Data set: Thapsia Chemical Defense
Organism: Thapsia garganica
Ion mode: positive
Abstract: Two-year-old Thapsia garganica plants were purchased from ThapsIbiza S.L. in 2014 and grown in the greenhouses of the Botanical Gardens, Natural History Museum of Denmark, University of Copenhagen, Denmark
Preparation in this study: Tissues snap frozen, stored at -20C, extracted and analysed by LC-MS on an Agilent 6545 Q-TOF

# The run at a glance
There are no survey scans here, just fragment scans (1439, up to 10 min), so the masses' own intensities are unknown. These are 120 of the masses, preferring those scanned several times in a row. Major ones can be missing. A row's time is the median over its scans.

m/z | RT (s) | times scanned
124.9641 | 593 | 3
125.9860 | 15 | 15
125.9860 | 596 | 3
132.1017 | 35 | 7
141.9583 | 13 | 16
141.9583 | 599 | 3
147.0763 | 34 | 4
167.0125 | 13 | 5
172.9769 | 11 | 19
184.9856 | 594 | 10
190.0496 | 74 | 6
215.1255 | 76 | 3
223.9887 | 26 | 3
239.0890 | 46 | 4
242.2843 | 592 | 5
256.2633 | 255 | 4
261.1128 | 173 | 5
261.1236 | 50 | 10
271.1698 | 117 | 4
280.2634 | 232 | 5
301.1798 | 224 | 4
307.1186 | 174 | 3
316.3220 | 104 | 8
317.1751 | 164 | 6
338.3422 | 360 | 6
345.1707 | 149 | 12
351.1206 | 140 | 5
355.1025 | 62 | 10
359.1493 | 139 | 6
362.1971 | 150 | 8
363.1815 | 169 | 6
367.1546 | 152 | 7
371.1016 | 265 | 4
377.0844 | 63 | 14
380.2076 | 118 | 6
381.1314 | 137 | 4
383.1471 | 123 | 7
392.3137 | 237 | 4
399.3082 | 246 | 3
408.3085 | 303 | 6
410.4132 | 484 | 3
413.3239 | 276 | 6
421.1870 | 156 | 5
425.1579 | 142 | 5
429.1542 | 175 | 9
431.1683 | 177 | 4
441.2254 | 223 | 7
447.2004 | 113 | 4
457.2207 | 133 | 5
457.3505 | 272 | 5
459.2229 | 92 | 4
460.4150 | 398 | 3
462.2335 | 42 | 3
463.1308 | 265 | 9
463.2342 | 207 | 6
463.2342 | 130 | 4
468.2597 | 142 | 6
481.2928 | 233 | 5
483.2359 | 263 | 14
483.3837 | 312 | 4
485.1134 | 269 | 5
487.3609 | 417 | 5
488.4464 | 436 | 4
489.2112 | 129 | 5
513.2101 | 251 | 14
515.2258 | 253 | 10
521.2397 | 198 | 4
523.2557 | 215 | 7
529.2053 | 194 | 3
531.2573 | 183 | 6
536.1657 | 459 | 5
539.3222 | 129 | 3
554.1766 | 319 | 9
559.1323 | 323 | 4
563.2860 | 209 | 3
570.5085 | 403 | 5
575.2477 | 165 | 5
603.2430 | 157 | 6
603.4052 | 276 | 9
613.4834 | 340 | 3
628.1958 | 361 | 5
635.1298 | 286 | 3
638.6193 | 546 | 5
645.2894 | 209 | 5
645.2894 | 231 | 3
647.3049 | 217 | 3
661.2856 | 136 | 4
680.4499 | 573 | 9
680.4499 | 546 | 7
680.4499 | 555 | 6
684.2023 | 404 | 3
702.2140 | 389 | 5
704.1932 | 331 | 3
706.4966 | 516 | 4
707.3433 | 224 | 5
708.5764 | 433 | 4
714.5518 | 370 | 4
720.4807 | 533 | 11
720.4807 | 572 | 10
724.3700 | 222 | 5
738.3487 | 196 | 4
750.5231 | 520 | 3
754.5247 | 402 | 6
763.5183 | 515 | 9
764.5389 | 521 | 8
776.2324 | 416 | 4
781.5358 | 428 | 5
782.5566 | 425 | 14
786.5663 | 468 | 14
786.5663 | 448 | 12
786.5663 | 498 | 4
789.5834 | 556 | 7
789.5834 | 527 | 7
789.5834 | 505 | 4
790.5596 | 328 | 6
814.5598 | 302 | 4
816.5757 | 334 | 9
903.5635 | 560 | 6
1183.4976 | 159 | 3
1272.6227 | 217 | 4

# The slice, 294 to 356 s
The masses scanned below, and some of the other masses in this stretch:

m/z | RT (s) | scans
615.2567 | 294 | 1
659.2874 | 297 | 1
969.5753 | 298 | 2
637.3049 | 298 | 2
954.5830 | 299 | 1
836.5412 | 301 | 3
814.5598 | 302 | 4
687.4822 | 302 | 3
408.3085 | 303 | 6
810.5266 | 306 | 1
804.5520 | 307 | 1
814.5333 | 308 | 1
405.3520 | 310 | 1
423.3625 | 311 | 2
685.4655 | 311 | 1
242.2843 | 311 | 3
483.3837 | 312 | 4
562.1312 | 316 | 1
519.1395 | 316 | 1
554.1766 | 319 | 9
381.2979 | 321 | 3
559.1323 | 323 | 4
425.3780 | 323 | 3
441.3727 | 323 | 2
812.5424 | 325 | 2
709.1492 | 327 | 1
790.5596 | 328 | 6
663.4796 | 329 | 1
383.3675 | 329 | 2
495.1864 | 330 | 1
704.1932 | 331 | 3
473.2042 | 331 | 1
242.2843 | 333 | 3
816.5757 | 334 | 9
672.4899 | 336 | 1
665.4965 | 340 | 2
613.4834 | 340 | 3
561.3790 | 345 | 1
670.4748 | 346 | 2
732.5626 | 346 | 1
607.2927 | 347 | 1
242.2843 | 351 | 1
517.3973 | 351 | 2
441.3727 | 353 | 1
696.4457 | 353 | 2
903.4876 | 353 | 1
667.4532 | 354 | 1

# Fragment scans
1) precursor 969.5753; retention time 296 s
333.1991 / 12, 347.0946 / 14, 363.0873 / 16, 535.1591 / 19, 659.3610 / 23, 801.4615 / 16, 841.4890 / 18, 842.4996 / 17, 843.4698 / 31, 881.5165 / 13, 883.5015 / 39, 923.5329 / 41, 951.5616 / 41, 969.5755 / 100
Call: Neutral losses: H2O to 951.5616, C2H6O to 923.5329.

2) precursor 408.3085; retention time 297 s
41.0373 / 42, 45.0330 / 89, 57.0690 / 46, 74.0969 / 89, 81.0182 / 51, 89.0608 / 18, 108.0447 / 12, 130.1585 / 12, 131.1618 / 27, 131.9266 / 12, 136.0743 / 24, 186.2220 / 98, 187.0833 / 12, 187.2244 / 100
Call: Small ions: 130.1585 C8H20N+, 108.0447 C6H6NO+, 74.0969 C4H12N+, 57.0690 C4H9+, 45.0330 C2H5O+.

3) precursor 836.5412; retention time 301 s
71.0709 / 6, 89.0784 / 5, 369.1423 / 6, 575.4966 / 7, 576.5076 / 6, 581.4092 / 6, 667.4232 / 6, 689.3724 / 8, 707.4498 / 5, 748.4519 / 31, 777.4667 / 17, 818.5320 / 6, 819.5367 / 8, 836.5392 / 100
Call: A weak lead: PC 36:4;O2, C44H80NO10P, [M+Na]+.
Peaks:
836.5392 C44H80NNaO10P+ (precursor)
819.5367 C44H79NNaO9P+•
818.5320 C44H78NNaO9P+ (loss of H2O)
777.4667 C41H71NaO10P+ (loss of C3H9N)
748.4519 C39H68NNaO9P+ (loss of C5H12O)
581.4092 C35H59NaO3P+
369.1423 C16H27NaO6P+

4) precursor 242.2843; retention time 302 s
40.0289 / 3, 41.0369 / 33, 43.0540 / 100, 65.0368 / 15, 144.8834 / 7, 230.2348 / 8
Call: Ion formula C16H36N+; adduct and structure open. Class: Organonitrogen compounds.
Peaks:
43.0540 C3H7+

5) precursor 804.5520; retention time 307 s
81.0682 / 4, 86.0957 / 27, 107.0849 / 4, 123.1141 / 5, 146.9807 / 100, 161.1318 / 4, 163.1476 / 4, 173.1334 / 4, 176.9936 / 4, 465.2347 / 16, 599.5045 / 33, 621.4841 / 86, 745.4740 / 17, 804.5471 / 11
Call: Likely formula C44H80NO8P ([M+Na]+, ion C44H80NNaO8P+). Class: Glycerophospholipids.
Peaks:
804.5471 C44H80NNaO8P+ (precursor)
745.4740 C41H71NaO8P+ (loss of C3H9N)
163.1476 C12H19+
146.9807 C2H5NaO4P+
107.0849 C8H11+
86.0957 C5H12N+

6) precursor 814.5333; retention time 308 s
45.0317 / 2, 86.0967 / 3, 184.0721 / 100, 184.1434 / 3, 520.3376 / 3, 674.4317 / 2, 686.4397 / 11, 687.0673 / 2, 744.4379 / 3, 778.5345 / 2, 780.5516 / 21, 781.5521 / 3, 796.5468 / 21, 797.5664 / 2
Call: Level 4: C47H77NO8P+.
Peaks:
184.0721 C5H15NO4P+

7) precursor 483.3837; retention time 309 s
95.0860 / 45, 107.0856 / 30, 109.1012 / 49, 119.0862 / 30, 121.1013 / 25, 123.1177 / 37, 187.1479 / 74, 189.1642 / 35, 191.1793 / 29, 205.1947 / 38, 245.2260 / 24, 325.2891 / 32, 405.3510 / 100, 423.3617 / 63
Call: Likely formula C32H50O3 ([M+H]+, ion C32H51O3+). Class: Prenol lipids.
Peaks:
423.3617 C30H47O+ (loss of C2H4O2)
405.3510 C30H45+ (loss of C2H6O3)
325.2891 C24H37+
245.2260 C18H29+
205.1947 C15H25+
191.1793 C14H23+
189.1642 C14H21+
187.1479 C14H19+
121.1013 C9H13+
119.0862 C9H11+
109.1012 C8H13+
107.0856 C8H11+
95.0860 C7H11+

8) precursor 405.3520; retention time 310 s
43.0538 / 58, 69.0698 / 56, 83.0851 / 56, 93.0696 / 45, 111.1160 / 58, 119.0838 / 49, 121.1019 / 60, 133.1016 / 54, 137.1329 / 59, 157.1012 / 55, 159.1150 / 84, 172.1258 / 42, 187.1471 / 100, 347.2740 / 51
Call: Ion formula C30H45+; adduct and structure open. This ion alone may not settle the call.
Peaks:
347.2740 C26H35+ (loss of C4H10)
187.1471 C14H19+
157.1012 C12H13+
137.1329 C10H17+
133.1016 C10H13+
111.1160 C8H15+
93.0696 C7H9+
83.0851 C6H11+
69.0698 C5H9+
43.0538 C3H7+

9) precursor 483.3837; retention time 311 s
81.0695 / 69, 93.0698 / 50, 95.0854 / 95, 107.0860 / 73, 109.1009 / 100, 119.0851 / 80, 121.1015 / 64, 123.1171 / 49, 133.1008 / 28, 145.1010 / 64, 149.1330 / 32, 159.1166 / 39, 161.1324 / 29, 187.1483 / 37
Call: Ion formula C32H51O3+; adduct and structure open. Class: Prenol lipids.
Peaks:
187.1483 C14H19+
161.1324 C12H17+
159.1166 C12H15+
149.1330 C11H17+
145.1010 C11H13+
133.1008 C10H13+
123.1171 C9H15+
121.1015 C9H13+
119.0851 C9H11+
109.1009 C8H13+
107.0860 C8H11+
95.0854 C7H11+
93.0698 C7H9+
81.0695 C6H9+

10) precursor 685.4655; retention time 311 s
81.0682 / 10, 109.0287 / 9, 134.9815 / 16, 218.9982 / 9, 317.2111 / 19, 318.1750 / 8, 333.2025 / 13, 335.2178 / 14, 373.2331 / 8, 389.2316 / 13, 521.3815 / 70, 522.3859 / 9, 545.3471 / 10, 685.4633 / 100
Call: Small ions: 109.0287 C6H5O2+.

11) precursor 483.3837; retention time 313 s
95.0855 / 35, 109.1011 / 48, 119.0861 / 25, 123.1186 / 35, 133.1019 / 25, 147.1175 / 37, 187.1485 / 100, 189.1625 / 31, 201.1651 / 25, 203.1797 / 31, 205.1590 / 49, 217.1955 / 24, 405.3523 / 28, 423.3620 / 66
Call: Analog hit: 4,5,9,9,13,20,20-heptamethyl-24-oxahexacyclo[17.3.2.0<1,18>.0<4,17>.0<5,14>.0< 8,13>]tetracos-10-yl acetate | CC(=O)OC1CCC2(C)C(CCC3(C)C2CCC2C4C5OCC4(CCC5(C)C)CCC23C)C1(C)C | [M+H-H2O]+ | delta +15.9949 | +O. That gives C32H51O3+. The formula is firmer than the structure.
Peaks:
423.3620 C30H47O+ (loss of C2H4O2)
217.1955 C16H25+
205.1590 C14H21O+
203.1797 C15H23+
189.1625 C14H21+
187.1485 C14H19+
147.1175 C11H15+
133.1019 C10H13+
119.0861 C9H11+
109.1011 C8H13+
95.0855 C7H11+

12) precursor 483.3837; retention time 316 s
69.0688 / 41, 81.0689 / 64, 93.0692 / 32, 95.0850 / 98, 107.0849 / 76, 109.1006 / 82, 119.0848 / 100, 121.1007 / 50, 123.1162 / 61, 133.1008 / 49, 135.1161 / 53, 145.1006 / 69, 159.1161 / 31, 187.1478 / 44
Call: Likely formula C32H50O3 ([M+H]+, ion C32H51O3+). Class: Prenol lipids.
Peaks:
187.1478 C14H19+
159.1161 C12H15+
145.1006 C11H13+
135.1161 C10H15+
133.1008 C10H13+
123.1162 C9H15+
121.1007 C9H13+
119.0848 C9H11+
109.1006 C8H13+
107.0849 C8H11+
95.0850 C7H11+
93.0692 C7H9+
81.0689 C6H9+
69.0688 C5H9+

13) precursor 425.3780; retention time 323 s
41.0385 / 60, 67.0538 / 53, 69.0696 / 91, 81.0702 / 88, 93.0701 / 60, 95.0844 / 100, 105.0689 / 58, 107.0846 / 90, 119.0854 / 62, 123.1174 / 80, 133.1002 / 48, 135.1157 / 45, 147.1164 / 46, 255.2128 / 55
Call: Ion formula C30H49O+; adduct and structure open.
Peaks:
147.1164 C11H15+
135.1157 C10H15+
133.1002 C10H13+
123.1174 C9H15+
119.0854 C9H11+
107.0846 C8H11+
105.0689 C8H9+
95.0844 C7H11+
93.0701 C7H9+
81.0702 C6H9+
69.0696 C5H9+
67.0538 C5H7+
41.0385 C3H5+

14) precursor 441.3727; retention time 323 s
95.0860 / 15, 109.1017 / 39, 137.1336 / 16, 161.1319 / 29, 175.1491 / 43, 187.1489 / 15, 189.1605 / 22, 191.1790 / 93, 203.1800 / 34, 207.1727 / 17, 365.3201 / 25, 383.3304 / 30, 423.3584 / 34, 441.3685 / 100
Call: Small ions: 161.1319 C12H17+, 109.1017 C8H13+, 95.0860 C7H11+.

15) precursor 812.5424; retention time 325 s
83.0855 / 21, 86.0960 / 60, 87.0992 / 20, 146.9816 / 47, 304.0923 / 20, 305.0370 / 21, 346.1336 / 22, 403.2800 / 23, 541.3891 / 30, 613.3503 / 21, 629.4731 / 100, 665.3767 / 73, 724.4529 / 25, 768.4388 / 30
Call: Probably PC 34:2;O2, C42H80NO10P, as [M+Na]+. This ion alone may not settle the call.
Peaks:
724.4529 C37H68NNaO9P+ (loss of C5H12O)
541.3891 C30H56NO5P+•
403.2800 C23H40NaO4+
146.9816 C2H5NaO4P+
86.0960 C5H12N+
83.0855 C6H11+

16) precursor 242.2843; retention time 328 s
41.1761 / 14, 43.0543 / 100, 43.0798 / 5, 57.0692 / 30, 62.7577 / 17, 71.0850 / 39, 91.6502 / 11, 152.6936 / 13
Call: Ion formula C16H36N+; adduct and structure open.
Peaks:
71.0850 C5H11+
57.0692 C4H9+
43.0543 C3H7+

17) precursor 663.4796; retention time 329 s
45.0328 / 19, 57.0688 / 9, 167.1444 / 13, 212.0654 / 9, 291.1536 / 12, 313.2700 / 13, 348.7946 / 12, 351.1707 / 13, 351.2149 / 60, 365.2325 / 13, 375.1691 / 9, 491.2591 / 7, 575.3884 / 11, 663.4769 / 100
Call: Small ions: 57.0688 C4H9+, 45.0328 C2H5O+.

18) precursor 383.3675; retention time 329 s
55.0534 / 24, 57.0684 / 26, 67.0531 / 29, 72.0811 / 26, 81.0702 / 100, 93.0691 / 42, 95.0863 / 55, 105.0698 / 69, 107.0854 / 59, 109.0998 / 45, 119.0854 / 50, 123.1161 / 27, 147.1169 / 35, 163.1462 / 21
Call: Ion formula C28H47+; adduct and structure open. Class: Steroids and steroid derivatives.
Peaks:
147.1169 C11H15+
123.1161 C9H15+
119.0854 C9H11+
107.0854 C8H11+
105.0698 C8H9+
93.0691 C7H9+
81.0702 C6H9+
55.0534 C4H7+
Ranked candidates:
Campesterol, CC(C)C(C)CCC(C)C1CCC2C3CC=C4CC(O)CCC4(C)C3CCC12C as [M+H-H2O]+: 10%
6alpha-hydroxycampestanol, CC(C)C(C)CCC(C)C1CCC2C3CC(O)C4CC(O)CCC4(C)C3CCC12C as [M+H-2H2O]+: 6%
none of these: 84%

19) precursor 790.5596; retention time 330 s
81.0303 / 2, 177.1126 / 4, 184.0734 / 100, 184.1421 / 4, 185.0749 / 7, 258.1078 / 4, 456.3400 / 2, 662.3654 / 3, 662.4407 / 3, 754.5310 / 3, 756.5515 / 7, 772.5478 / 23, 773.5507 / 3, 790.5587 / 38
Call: Elutes with scan 15, and together they fit one molecule, C42H80NO10P, as [M+Na]+ there and [M+H]+ here. A weak lead: PC 34:2;O2, C42H80NO10P, [M+H]+.
Peaks:
790.5587 C42H81NO10P+ (precursor)
772.5478 C42H79NO9P+ (loss of H2O)
184.0734 C5H15NO4P+

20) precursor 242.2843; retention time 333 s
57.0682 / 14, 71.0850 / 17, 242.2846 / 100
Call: Ion formula C16H36N+; adduct and structure open. Class: Organonitrogen compounds.
Peaks:
242.2846 C16H36N+ (precursor)
71.0850 C5H11+

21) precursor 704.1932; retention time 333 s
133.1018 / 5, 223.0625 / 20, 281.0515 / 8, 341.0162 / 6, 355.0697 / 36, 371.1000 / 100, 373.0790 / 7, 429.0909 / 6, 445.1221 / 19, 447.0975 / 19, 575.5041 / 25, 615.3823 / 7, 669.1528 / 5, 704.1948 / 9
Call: Reads as siloxane background ion.

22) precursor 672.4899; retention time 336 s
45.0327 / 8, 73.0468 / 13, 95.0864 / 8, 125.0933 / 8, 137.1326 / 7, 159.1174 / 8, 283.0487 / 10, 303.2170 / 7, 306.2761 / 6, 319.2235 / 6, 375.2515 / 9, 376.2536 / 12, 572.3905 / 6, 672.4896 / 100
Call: Ion formula probably C33H70NO12+. This spectrum alone may not be enough to confirm it.

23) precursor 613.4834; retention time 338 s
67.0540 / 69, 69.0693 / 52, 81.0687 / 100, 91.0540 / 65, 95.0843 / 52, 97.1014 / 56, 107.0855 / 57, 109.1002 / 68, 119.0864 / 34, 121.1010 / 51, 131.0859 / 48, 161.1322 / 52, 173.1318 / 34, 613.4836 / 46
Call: Ion formula probably C39H65O5+.
Peaks:
613.4836 C39H65O5+ (precursor)
173.1318 C13H17+
161.1322 C12H17+
131.0859 C10H11+
121.1010 C9H13+
109.1002 C8H13+
107.0855 C8H11+
97.1014 C7H13+
91.0540 C7H7+
81.0687 C6H9+
69.0693 C5H9+
67.0540 C5H7+

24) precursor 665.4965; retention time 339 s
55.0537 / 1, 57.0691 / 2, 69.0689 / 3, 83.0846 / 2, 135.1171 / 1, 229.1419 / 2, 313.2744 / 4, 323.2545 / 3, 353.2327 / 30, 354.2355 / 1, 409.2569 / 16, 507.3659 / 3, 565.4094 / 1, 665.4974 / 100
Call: Ion formula probably C37H70NaO8+.
Peaks:
665.4974 C37H70NaO8+ (precursor)
507.3659 C28H52NaO6+
409.2569 C21H38NaO6+
353.2327 C20H33O5+
323.2545 C18H36NaO3+
313.2744 C19H37O3+
229.1419 C12H21O4+
83.0846 C6H11+
69.0689 C5H9+
57.0691 C4H9+

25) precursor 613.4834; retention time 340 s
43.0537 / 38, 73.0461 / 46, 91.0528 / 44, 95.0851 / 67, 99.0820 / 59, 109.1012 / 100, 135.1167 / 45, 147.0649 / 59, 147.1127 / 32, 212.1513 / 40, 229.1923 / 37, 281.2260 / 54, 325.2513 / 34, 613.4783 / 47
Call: Ion formula probably C39H65O5+.
Peaks:
613.4783 C39H65O5+ (precursor)
325.2513 C23H33O+
281.2260 C21H29+
147.0649 C6H11O4+
135.1167 C10H15+
109.1012 C8H13+
95.0851 C7H11+
43.0537 C3H7+

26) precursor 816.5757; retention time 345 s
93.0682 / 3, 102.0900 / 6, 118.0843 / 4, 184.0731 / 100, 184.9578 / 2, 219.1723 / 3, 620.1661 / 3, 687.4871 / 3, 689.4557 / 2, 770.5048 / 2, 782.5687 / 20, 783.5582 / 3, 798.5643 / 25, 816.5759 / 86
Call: A weak lead: PC 36:3;O2, C44H82NO10P, [M+H]+. A better scan would help confirm this.
Peaks:
816.5759 C44H83NO10P+ (precursor)
798.5643 C44H81NO9P+ (loss of H2O)
184.0731 C5H15NO4P+

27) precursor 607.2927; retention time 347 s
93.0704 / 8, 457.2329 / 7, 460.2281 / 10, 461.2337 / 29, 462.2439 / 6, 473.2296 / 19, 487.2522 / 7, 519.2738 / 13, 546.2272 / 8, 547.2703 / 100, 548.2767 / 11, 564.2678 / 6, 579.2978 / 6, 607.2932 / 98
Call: Ion formula probably C36H39N4O5+. A better scan would help confirm this.
Peaks:
607.2932 C36H39N4O5+ (precursor)
579.2978 C35H39N4O4+ (loss of CO)
547.2703 C34H35N4O3+ (loss of C2H4O2)
546.2272 C35H32NO5+ (loss of CH7N3)
519.2738 C33H35N4O2+ (loss of C3H4O3)
473.2296 C30H33O5+
462.2439 C32H32NO2+
461.2337 C30H29N4O+
460.2281 C32H30NO2+
93.0704 C7H9+

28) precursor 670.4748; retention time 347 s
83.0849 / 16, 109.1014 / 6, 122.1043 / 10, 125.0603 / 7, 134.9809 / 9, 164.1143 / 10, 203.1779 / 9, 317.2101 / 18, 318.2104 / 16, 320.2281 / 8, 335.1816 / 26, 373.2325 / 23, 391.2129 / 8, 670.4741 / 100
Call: Small ions: 125.0603 C7H9O2+, 109.1014 C8H13+, 83.0849 C6H11+.

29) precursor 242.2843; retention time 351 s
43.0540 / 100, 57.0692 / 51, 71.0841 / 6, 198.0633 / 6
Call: Ion formula C16H36N+; adduct and structure open. Class: Organonitrogen compounds.
Peaks:
57.0692 C4H9+
43.0540 C3H7+

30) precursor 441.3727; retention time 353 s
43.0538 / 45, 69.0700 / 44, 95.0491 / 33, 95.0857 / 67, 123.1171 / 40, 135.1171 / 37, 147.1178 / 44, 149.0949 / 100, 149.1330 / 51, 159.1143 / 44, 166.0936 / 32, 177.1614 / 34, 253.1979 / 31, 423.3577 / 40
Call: Likely formula C30H48O2 ([M+H]+, ion C30H49O2+).
Peaks:
149.1330 C11H17+
149.0949 C10H13O+
135.1171 C10H15+
123.1171 C9H15+
95.0857 C7H11+
95.0491 C6H7O+
69.0700 C5H9+
43.0538 C3H7+
Ranked candidates for C30H48O2 [M+H]+:
11-oxo-alpha-amyrin, CC1CCC2(C)CCC3(C)C(=CC(=O)C4C5(C)CCC(O)C(C)(C)C5CCC43C)C2C1C: 23%
none of these: 77%

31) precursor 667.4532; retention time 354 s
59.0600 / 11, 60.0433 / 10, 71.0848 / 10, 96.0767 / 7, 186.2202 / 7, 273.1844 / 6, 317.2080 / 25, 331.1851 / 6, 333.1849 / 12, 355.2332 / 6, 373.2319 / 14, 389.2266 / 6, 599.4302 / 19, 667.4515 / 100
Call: Small ions: 71.0848 C5H11+, 59.0600 C2H7N2+.

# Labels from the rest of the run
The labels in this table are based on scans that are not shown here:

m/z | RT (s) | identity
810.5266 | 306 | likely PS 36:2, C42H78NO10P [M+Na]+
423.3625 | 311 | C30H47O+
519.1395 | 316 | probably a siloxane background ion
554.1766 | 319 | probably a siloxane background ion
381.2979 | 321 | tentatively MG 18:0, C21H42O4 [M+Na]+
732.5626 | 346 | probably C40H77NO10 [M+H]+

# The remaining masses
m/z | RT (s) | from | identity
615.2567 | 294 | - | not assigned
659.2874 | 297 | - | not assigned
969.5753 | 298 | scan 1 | not assigned
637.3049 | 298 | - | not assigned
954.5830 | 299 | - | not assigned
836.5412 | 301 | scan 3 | tentatively PC 36:4;O2, C44H80NO10P [M+Na]+
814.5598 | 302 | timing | probably [M+H]+ of the molecule that gives 836.5412 (tentatively PC 36:4;O2)
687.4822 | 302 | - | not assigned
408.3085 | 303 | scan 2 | not assigned
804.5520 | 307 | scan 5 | probably C44H80NO8P [M+Na]+
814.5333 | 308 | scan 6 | C47H77NO8P+
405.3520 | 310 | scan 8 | probably C30H45+
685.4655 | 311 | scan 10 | not assigned
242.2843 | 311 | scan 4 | C16H36N+
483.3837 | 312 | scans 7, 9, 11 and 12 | probably C32H50O3 [M+H]+
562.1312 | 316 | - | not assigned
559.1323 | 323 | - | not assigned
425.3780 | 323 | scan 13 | C30H49O+
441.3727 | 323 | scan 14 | not assigned
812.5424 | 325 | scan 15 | likely PC 34:2;O2, C42H80NO10P [M+Na]+
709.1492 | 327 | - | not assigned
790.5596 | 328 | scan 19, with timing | probably [M+H]+ of the molecule that gives 812.5424 (likely PC 34:2;O2)
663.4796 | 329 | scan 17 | not assigned
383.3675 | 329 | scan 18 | C28H47+
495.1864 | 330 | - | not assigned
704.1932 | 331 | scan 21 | probably a siloxane background ion
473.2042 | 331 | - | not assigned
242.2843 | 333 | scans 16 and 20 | C16H36N+
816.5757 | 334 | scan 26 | tentatively PC 36:3;O2, C44H82NO10P [M+H]+
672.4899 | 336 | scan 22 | tentatively C33H70NO12+
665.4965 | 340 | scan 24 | tentatively C37H70NaO8+
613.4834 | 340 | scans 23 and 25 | tentatively C39H65O5+
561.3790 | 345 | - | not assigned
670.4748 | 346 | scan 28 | not assigned
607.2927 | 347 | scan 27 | tentatively C36H39N4O5+
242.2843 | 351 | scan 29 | C16H36N+
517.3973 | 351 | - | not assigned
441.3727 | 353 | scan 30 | probably C30H48O2 [M+H]+
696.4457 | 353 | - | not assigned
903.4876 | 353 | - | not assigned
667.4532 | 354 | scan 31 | not assigned

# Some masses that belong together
- At 301 s, 2 masses probably come from one molecule, tentatively PC 36:4;O2 (C44H80NO10P): 836.5412 [M+Na]+ and 814.5598 [M+H]+.
- At 325 s, 2 masses probably come from one molecule, likely PC 34:2;O2 (C42H80NO10P): 812.5424 [M+Na]+ and 790.5596 [M+H]+.